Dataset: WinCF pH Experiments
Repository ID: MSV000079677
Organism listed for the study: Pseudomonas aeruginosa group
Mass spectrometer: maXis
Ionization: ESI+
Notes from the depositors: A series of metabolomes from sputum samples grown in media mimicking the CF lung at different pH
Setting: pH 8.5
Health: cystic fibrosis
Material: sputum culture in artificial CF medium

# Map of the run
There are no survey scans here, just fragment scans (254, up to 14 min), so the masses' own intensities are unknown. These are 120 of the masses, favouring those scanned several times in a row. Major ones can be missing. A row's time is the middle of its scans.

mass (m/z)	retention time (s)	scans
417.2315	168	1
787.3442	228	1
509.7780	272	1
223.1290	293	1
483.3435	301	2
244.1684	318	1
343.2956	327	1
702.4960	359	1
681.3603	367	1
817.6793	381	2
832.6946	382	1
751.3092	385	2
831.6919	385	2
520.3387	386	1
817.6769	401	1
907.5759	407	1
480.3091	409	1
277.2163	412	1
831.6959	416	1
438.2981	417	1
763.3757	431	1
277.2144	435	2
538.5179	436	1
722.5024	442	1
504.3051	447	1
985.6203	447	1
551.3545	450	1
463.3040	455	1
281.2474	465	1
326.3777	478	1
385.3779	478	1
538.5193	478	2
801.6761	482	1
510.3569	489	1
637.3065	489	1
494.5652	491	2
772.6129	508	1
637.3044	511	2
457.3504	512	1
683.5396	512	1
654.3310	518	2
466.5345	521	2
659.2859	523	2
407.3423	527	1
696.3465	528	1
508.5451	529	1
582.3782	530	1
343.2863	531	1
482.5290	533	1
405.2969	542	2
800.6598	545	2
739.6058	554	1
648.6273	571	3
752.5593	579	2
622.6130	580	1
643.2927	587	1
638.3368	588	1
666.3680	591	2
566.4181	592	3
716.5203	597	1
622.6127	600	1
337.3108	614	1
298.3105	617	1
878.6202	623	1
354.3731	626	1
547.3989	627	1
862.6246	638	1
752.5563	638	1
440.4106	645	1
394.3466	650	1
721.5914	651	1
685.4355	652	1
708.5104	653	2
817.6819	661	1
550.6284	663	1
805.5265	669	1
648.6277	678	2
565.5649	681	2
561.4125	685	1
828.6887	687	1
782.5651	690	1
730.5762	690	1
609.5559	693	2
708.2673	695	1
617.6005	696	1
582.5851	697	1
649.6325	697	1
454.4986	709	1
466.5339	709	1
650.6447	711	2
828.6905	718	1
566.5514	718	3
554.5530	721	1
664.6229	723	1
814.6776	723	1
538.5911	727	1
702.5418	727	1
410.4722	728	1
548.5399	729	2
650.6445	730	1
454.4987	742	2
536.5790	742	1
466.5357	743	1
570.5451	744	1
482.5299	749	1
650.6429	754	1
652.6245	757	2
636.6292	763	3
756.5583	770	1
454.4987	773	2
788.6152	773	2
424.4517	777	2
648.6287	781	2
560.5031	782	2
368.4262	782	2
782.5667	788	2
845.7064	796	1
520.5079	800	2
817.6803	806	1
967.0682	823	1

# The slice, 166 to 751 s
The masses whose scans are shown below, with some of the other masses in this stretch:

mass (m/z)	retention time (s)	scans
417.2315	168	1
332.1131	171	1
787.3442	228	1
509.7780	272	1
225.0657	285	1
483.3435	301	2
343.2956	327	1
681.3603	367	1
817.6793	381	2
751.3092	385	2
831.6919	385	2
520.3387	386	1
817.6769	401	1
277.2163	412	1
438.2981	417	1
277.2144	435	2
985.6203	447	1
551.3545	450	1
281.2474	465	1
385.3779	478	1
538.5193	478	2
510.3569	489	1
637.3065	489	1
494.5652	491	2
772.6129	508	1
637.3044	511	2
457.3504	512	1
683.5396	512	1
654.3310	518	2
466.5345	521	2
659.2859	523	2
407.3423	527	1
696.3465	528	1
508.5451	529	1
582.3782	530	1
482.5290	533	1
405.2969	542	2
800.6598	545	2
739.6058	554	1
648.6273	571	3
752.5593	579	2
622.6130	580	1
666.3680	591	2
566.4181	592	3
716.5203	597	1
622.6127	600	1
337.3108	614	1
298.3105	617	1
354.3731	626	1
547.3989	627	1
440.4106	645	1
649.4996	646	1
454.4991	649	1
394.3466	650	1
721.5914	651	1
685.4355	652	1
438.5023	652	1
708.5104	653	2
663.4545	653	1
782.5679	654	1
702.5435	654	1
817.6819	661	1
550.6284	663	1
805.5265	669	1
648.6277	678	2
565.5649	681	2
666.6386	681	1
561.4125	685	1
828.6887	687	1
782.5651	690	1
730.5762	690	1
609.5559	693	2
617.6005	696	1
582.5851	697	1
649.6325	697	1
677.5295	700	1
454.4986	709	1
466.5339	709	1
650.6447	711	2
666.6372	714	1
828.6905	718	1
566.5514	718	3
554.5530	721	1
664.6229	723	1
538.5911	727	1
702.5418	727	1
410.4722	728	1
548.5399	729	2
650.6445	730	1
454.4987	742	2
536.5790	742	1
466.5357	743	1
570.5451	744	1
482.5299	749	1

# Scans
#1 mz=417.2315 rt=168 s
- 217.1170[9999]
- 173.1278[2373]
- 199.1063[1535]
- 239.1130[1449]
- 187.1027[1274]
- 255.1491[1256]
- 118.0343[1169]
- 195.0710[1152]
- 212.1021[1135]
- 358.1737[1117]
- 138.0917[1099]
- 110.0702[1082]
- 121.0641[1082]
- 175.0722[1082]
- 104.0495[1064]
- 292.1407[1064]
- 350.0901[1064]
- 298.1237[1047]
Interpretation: By mass alone: 138.0917 C8H12NO+, 104.0495 C7H6N+. No formula scored well. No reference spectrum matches.

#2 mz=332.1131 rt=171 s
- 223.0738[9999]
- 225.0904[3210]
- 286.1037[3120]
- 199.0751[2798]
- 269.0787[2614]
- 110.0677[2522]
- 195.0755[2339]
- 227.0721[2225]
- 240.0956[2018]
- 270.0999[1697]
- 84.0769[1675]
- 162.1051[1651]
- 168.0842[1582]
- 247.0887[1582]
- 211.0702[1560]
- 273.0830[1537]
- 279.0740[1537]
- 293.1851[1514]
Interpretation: Ion C17H18NO6+, likely [M+H]+ of C17H17NO6; structure open. Much of the strong signal is not assigned to this ion.

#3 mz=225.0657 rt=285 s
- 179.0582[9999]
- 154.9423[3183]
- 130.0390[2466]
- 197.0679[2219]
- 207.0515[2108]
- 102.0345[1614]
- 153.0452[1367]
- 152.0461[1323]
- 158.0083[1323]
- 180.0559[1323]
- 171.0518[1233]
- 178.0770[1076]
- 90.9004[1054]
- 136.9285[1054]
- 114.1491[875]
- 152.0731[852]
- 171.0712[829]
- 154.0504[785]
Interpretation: Tentatively phenazine-1-carboxylic acid, O=C(O)c1cccc2nc3ccccc3nc12 (C13H8N2O2, [M+H]+).

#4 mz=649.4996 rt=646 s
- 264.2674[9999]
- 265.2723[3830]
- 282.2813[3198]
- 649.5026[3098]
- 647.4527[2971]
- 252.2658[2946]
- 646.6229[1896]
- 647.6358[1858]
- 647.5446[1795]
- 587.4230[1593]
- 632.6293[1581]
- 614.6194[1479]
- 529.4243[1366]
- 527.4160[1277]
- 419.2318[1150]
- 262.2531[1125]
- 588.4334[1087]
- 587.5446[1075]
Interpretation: No formula scored well. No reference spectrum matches.

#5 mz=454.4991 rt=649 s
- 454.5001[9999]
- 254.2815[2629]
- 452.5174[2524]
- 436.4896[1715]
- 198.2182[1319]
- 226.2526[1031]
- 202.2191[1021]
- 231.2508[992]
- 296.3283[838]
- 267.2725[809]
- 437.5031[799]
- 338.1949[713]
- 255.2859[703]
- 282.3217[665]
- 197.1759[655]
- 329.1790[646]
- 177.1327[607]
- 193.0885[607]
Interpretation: Ion formula probably C30H64NO+.

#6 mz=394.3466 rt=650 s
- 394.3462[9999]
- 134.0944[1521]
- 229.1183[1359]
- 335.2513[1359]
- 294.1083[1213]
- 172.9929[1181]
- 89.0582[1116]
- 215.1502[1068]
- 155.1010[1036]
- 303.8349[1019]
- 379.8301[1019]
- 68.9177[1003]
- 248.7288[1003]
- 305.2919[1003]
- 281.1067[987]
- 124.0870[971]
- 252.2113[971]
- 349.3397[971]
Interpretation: The ion is C28H44N+. This scan alone may not settle the call. Much of the strong signal is not assigned to this ion.

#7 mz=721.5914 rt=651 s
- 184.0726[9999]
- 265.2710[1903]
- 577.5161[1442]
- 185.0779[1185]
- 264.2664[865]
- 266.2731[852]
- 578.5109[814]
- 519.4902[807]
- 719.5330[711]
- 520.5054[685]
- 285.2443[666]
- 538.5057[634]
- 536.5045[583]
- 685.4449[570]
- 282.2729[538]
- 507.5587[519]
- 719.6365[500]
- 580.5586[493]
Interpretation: Ion formula probably C40H83NO7P+. The selected precursor is its M+1 isotope peak.

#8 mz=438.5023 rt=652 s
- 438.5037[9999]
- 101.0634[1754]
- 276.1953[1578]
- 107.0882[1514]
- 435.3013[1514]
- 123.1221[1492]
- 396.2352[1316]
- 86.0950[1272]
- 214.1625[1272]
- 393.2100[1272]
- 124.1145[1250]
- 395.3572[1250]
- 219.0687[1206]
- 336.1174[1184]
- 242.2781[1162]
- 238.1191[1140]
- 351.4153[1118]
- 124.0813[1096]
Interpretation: Ion formula probably C30H64N+. This scan alone may not settle the call. Much of the strong signal is not assigned to this ion.

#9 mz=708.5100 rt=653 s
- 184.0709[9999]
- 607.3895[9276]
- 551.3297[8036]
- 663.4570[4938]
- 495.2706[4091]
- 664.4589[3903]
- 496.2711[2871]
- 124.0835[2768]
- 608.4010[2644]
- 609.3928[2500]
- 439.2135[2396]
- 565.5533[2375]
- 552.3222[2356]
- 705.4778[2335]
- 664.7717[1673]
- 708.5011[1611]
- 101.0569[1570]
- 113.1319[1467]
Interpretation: By mass alone: 113.1319 C8H17+. No formula scored well. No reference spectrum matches.

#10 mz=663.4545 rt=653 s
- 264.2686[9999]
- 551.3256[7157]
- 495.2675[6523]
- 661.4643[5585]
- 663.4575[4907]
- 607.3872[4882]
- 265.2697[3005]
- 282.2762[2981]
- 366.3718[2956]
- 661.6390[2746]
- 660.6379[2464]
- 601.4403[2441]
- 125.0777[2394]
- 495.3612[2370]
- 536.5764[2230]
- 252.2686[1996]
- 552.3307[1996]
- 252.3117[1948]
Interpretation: Ion formula probably C42H64O4P+. Much of the strong signal is not assigned to this ion.

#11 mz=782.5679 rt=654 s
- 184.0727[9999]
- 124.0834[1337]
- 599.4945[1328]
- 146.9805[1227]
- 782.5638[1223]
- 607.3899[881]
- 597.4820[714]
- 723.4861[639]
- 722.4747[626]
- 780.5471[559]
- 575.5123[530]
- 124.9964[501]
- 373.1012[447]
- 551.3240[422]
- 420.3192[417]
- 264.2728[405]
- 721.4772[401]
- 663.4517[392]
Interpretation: Ion C44H81NO8P+, likely [M+H]+ of C44H80NO8P; structure open. Class: Glycerophospholipids.
Peaks: m/z 782.5638 C44H81NO8P+ precursor; m/z 597.4820 C32H70O7P+

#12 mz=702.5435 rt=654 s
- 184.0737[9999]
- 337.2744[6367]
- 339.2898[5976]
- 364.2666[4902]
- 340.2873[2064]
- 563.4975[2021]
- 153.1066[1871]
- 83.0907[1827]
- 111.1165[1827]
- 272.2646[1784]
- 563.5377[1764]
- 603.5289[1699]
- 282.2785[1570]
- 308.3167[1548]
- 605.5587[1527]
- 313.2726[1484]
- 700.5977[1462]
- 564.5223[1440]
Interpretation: Ion formula probably C39H77NO7P+. Class: Glycerophospholipids.
Peaks: m/z 563.5377 C37H71O3+; m/z 339.2898 C21H39O3+; m/z 337.2744 C21H37O3+; m/z 313.2726 C19H37O3+; m/z 282.2785 C18H36NO+; m/z 111.1165 C8H15+

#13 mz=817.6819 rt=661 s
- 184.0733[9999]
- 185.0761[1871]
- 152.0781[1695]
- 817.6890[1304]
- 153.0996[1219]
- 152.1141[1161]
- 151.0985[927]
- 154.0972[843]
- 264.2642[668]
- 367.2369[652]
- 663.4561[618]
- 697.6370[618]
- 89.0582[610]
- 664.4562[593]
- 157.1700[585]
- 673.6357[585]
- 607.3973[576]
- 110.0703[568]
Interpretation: Tentatively the lipid PC O-38:2 (C46H90NO7P, [M+NH4]+).
Peaks: m/z 157.1700 C9H21N2+

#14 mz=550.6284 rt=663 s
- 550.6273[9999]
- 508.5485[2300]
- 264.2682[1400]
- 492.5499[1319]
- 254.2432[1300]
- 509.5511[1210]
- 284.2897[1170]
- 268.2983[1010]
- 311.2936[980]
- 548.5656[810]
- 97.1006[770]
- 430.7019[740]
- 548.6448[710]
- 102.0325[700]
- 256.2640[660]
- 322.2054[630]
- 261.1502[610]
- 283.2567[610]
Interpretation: Ion formula probably C38H80N+.

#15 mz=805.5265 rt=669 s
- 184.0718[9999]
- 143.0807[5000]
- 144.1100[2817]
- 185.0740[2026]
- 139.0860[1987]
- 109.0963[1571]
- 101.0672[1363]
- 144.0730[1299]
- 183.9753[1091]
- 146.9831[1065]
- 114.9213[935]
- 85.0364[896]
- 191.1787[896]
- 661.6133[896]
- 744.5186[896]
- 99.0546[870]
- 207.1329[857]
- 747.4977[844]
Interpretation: By mass alone: 143.0807 C6H11N2O2+, 99.0546 C4H7N2O+. No formula scored well. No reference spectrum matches.

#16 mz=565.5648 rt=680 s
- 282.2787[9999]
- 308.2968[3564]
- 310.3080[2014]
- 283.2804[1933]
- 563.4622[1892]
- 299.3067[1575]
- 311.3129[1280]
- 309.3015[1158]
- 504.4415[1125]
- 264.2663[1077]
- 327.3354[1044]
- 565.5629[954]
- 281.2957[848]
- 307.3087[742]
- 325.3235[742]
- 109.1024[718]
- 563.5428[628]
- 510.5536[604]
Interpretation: Ion formula probably C36H73N2O2+. This scan alone may not settle the call.
Structure candidates for C36H72N2O2 [M+H]+, most likely first: N-[2-(hexadecanoylamino)ethyl]octadecanamide, CCCCCCCCCCCCCCCCCC(=O)NCCNC(=O)CCCCCCCCCCCCCCC: 0.11; something else: 0.89
Peaks: m/z 565.5629 C36H73N2O2+ precursor; m/z 327.3354 C20H43N2O+; m/z 310.3080 C20H40NO+; m/z 307.3087 C20H39N2+; m/z 299.3067 C18H39N2O+; m/z 282.2787 C18H36NO+; m/z 281.2957 C18H37N2+

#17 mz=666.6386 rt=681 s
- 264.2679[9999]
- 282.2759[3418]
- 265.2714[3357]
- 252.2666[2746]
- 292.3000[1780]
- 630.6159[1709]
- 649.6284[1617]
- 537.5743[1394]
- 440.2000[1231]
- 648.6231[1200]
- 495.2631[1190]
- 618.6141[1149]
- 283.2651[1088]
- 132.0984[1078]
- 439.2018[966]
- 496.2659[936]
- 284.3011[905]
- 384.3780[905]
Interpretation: Probably Cer 42:1;O3, C42H83NO4, as [M+H]+.
Peaks: m/z 630.6159 C42H80NO2+; m/z 618.6141 C41H80NO2+; m/z 292.3000 C20H38N+; m/z 264.2679 C18H34N+; m/z 252.2666 C17H34N+

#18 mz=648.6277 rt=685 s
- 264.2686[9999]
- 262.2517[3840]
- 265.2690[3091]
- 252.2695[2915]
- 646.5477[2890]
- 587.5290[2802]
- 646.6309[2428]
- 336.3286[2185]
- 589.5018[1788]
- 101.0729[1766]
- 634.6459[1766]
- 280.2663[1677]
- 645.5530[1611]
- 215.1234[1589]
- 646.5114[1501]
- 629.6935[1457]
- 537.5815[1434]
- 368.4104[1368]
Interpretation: Probably Cer 42:1;O3, C42H83NO4, as [M+H-H2O]+. Much of the strong signal is not assigned to this ion.

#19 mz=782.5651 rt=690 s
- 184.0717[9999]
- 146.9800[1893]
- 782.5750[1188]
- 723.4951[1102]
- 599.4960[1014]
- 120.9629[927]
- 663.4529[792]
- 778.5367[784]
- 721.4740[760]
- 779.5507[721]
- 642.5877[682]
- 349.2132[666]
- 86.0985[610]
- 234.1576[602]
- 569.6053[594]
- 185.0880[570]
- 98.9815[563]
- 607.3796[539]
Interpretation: Ion formula probably C42H82NNaO8P+. Class: Glycerophospholipids.
Peaks: m/z 782.5750 C42H82NNaO8P+ precursor; m/z 723.4951 C39H73NaO8P+

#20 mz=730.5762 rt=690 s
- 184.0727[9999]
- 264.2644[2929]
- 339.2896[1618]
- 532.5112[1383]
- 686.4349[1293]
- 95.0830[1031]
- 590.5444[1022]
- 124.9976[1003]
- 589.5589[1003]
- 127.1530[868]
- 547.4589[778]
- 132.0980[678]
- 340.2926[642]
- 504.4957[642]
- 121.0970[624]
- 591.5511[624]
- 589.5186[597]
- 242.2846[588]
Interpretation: Ion formula probably C41H81NO7P+. Class: Glycerophospholipids.
Peaks: m/z 589.5186 C38H69O4+; m/z 532.5112 C35H66NO2+; m/z 339.2896 C21H39O3+; m/z 242.2846 C16H36N+

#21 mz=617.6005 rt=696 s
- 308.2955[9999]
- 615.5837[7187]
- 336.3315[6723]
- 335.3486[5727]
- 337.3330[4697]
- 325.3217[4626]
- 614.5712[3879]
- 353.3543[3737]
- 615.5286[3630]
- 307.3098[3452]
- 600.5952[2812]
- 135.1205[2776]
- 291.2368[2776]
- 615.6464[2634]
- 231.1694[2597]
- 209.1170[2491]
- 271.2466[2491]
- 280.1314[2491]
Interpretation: No formula scored well. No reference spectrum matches.

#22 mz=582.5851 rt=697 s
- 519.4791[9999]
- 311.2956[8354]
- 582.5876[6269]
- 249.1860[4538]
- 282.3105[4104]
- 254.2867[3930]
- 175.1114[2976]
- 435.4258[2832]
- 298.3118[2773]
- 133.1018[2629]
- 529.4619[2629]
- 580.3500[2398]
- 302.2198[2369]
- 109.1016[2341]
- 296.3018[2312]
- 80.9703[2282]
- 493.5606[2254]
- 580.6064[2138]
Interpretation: By mass alone: 133.1018 C10H13+, 109.1016 C8H13+. No formula scored well. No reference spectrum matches.

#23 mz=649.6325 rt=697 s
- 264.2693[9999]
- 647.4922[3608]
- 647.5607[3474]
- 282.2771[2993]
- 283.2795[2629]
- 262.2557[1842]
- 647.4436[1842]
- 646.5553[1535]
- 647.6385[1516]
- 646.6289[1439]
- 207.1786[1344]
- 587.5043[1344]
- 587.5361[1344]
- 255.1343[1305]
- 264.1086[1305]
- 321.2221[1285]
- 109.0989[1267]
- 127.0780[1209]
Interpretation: Ion formula probably C42H82NO3+. The selected precursor is its M+1 isotope peak.

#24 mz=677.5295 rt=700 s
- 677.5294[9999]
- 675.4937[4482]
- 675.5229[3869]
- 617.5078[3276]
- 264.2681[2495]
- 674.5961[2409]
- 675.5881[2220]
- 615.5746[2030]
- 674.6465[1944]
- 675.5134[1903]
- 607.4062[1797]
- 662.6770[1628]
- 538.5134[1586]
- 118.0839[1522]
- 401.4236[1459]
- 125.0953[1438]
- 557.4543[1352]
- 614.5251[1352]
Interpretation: Mass differences fit C2H4O2 to 617.5078. No formula scored well. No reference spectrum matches.

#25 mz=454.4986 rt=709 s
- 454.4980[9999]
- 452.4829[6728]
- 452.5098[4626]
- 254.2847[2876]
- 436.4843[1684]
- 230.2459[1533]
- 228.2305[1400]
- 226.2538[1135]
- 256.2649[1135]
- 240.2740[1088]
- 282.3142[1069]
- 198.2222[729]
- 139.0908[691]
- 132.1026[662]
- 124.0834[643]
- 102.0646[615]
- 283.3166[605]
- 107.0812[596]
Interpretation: Ion formula probably C30H64NO+.

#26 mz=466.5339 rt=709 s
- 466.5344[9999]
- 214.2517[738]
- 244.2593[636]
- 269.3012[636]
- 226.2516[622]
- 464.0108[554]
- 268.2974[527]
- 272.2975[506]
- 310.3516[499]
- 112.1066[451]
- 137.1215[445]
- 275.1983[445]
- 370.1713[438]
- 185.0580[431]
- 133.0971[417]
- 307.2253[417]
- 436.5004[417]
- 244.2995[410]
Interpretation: Ion formula probably C32H68N+.

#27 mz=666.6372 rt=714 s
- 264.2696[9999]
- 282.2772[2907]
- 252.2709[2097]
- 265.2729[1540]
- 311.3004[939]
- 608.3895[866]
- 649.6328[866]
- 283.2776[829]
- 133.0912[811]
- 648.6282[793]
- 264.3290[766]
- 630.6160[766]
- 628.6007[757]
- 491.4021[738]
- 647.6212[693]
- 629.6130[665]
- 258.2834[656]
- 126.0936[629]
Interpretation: Ion C42H84NO4+, likely [M+H]+ of C42H83NO4; structure open. Class: Sphingolipids.
Peaks: m/z 648.6282 C42H82NO3+; m/z 630.6160 C42H80NO2+; m/z 282.2772 C18H36NO+; m/z 264.2696 C18H34N+

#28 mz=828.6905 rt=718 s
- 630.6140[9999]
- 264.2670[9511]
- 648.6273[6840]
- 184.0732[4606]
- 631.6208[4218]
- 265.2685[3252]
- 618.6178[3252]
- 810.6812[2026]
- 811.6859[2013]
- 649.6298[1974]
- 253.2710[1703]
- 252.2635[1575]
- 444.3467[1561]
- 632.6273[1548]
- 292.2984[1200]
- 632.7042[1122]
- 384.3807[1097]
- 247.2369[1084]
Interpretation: Mass differences fit H2O to 810.6812, C6H12O6 to 648.6273. No formula scored well. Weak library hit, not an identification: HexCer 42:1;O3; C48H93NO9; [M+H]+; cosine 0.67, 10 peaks.

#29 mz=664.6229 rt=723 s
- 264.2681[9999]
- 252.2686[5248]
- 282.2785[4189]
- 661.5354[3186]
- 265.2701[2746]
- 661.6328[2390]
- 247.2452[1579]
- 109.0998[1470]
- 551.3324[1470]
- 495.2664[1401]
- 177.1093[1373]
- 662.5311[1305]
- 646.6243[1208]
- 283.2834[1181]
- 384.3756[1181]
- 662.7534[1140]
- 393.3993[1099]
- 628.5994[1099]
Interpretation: Ion C42H82NO4+, likely [M+H]+ of C42H81NO4; structure open.

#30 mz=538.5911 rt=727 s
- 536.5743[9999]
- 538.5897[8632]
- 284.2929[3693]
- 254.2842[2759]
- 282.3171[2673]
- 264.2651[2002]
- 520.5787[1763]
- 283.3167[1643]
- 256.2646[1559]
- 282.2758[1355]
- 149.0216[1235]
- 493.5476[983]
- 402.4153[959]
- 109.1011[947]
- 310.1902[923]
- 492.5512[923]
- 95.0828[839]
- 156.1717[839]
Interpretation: Ion formula probably C36H76NO+.

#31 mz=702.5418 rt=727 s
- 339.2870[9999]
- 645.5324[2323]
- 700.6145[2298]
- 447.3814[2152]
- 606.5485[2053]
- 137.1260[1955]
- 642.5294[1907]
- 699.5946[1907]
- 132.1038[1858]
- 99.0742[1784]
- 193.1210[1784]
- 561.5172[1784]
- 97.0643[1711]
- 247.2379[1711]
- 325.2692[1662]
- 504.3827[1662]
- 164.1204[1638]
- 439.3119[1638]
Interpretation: Ion formula probably C39H77NO7P+.

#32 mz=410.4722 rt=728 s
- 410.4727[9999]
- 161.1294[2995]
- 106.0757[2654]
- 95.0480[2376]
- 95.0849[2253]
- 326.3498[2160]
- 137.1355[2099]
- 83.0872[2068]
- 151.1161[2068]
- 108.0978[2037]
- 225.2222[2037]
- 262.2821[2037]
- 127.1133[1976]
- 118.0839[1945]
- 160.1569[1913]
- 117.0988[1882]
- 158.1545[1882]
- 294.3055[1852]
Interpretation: Ion formula probably C28H60N+. Much of the strong signal is not assigned to this ion.

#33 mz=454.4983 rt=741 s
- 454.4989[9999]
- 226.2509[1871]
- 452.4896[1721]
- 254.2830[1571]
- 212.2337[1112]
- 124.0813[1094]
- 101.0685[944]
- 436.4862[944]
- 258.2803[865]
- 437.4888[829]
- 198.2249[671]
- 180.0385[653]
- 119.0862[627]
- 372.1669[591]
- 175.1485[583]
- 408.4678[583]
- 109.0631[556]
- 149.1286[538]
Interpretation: Ion formula probably C30H64NO+.

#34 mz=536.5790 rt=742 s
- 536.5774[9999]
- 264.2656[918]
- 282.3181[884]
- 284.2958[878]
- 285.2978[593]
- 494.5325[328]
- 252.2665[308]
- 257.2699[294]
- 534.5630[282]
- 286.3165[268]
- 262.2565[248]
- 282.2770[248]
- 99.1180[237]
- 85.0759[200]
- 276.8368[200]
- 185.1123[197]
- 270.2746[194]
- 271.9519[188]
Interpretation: Ion formula probably C36H74NO+. This scan alone may not settle the call.

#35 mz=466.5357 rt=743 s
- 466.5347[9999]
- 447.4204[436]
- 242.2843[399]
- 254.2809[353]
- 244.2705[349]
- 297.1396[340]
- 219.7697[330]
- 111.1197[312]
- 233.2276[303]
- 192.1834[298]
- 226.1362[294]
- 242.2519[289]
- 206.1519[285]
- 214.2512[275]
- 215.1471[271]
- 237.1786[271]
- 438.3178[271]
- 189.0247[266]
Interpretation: Ion formula probably C32H68N+. This scan alone may not settle the call.

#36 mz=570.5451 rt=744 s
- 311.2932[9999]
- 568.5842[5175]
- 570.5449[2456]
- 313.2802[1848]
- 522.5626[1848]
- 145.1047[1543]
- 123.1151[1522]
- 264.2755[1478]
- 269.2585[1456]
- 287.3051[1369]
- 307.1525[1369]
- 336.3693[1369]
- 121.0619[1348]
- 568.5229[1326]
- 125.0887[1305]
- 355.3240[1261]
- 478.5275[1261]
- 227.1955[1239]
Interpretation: Ion formula probably C35H72NO4+. This scan alone may not settle the call. Much of the strong signal is not assigned to this ion.

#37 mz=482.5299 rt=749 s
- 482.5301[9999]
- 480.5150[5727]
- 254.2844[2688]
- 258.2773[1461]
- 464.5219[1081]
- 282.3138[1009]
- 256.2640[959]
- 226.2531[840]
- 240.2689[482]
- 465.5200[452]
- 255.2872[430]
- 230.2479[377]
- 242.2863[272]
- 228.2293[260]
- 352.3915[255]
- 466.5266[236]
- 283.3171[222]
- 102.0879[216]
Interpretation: Ion C32H68NO+, likely [M+H]+ of C32H67NO; structure open. Class: Organonitrogen compounds.
Structure candidates for C32H67NO [M+H]+, most likely first: N-hexadecylhexadecan-1-amine oxide, CCCCCCCCCCCCCCCC[NH+]([O-])CCCCCCCCCCCCCCCC: 0.26; CCCCCCCCCCCCCCCCCC[NH+]([O-])CCCCCCCCCCCCCC (in silico): 0.03; something else: 0.71
Peaks: m/z 482.5301 C32H68NO+ precursor; m/z 352.3915 C24H50N+; m/z 282.3138 C19H40N+; m/z 258.2773 C16H36NO+; m/z 256.2640 C16H34NO+; m/z 254.2844 C17H36N+; m/z 240.2689 C16H34N+; m/z 230.2479 C14H32NO+; m/z 226.2531 C15H32N+

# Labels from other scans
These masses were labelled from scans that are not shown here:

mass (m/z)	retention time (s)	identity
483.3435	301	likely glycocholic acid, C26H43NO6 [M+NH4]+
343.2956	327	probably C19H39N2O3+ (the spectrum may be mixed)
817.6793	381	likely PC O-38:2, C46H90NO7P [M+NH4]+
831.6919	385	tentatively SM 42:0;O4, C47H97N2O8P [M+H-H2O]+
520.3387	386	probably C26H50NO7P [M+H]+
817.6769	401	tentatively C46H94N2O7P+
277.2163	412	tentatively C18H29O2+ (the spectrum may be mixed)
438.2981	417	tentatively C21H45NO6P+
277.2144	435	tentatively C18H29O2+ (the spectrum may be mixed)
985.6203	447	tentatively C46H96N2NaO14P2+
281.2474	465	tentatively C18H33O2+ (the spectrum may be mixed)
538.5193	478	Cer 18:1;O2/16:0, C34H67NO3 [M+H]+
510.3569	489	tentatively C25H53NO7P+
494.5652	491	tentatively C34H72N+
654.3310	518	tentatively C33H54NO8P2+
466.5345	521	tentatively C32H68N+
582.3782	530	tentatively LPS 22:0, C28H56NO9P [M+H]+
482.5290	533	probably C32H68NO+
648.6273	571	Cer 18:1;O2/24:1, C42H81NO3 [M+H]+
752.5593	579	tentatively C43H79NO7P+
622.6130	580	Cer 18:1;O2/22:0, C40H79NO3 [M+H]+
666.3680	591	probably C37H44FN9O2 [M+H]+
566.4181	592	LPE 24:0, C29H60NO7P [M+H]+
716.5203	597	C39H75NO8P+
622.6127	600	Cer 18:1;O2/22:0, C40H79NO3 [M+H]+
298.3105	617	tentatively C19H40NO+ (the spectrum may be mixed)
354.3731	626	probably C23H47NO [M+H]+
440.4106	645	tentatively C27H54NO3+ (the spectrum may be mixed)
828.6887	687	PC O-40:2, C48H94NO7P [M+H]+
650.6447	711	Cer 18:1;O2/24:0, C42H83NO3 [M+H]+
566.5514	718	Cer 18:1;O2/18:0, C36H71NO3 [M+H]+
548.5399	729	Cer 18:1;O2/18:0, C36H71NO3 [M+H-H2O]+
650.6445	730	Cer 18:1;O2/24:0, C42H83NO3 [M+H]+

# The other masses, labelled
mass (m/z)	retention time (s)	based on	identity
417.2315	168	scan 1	unknown
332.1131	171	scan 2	probably C17H17NO6 [M+H]+ (the spectrum may be mixed)
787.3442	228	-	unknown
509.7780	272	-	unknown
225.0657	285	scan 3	tentatively phenazine-1-carboxylic acid, C13H8N2O2 [M+H]+
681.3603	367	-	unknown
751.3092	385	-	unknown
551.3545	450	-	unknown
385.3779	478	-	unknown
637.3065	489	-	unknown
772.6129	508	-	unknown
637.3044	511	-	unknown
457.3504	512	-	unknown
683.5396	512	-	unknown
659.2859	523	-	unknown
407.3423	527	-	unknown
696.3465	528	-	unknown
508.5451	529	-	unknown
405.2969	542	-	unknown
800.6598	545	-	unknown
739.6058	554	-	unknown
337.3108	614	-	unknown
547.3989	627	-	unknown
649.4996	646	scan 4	unknown
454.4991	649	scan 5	tentatively C30H64NO+
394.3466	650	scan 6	probably C28H44N+ (the spectrum may be mixed)
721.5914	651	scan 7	perhaps an isotope peak of C40H83NO7P+
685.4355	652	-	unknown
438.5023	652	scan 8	tentatively C30H64N+ (the spectrum may be mixed)
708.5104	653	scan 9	unknown
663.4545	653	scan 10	tentatively C42H64O4P+ (the spectrum may be mixed)
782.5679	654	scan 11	probably C44H80NO8P [M+H]+
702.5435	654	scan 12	tentatively C39H77NO7P+
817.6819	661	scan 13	tentatively PC O-38:2, C46H90NO7P [M+NH4]+
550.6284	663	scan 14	tentatively C38H80N+
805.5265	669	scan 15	unknown
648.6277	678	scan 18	likely Cer 42:1;O3, C42H83NO4 [M+H-H2O]+ (the spectrum may be mixed)
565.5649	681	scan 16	tentatively C36H73N2O2+
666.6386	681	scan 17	likely Cer 42:1;O3, C42H83NO4 [M+H]+
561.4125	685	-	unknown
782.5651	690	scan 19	tentatively C42H82NNaO8P+
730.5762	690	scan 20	tentatively C41H81NO7P+
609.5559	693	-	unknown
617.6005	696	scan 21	unknown
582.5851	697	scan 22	unknown
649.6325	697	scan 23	perhaps an isotope peak of C42H82NO3+
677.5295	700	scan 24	unknown
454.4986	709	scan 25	tentatively C30H64NO+
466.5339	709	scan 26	tentatively C32H68N+
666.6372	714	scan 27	probably C42H83NO4 [M+H]+
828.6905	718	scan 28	unknown
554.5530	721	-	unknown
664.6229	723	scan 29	probably C42H81NO4 [M+H]+
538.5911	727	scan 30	tentatively C36H76NO+
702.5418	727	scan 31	tentatively C39H77NO7P+
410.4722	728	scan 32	tentatively C28H60N+ (the spectrum may be mixed)
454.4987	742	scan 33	tentatively C30H64NO+
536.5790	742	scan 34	tentatively C36H74NO+
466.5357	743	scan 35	tentatively C32H68N+
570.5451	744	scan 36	tentatively C35H72NO4+ (the spectrum may be mixed)
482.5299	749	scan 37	probably C32H67NO [M+H]+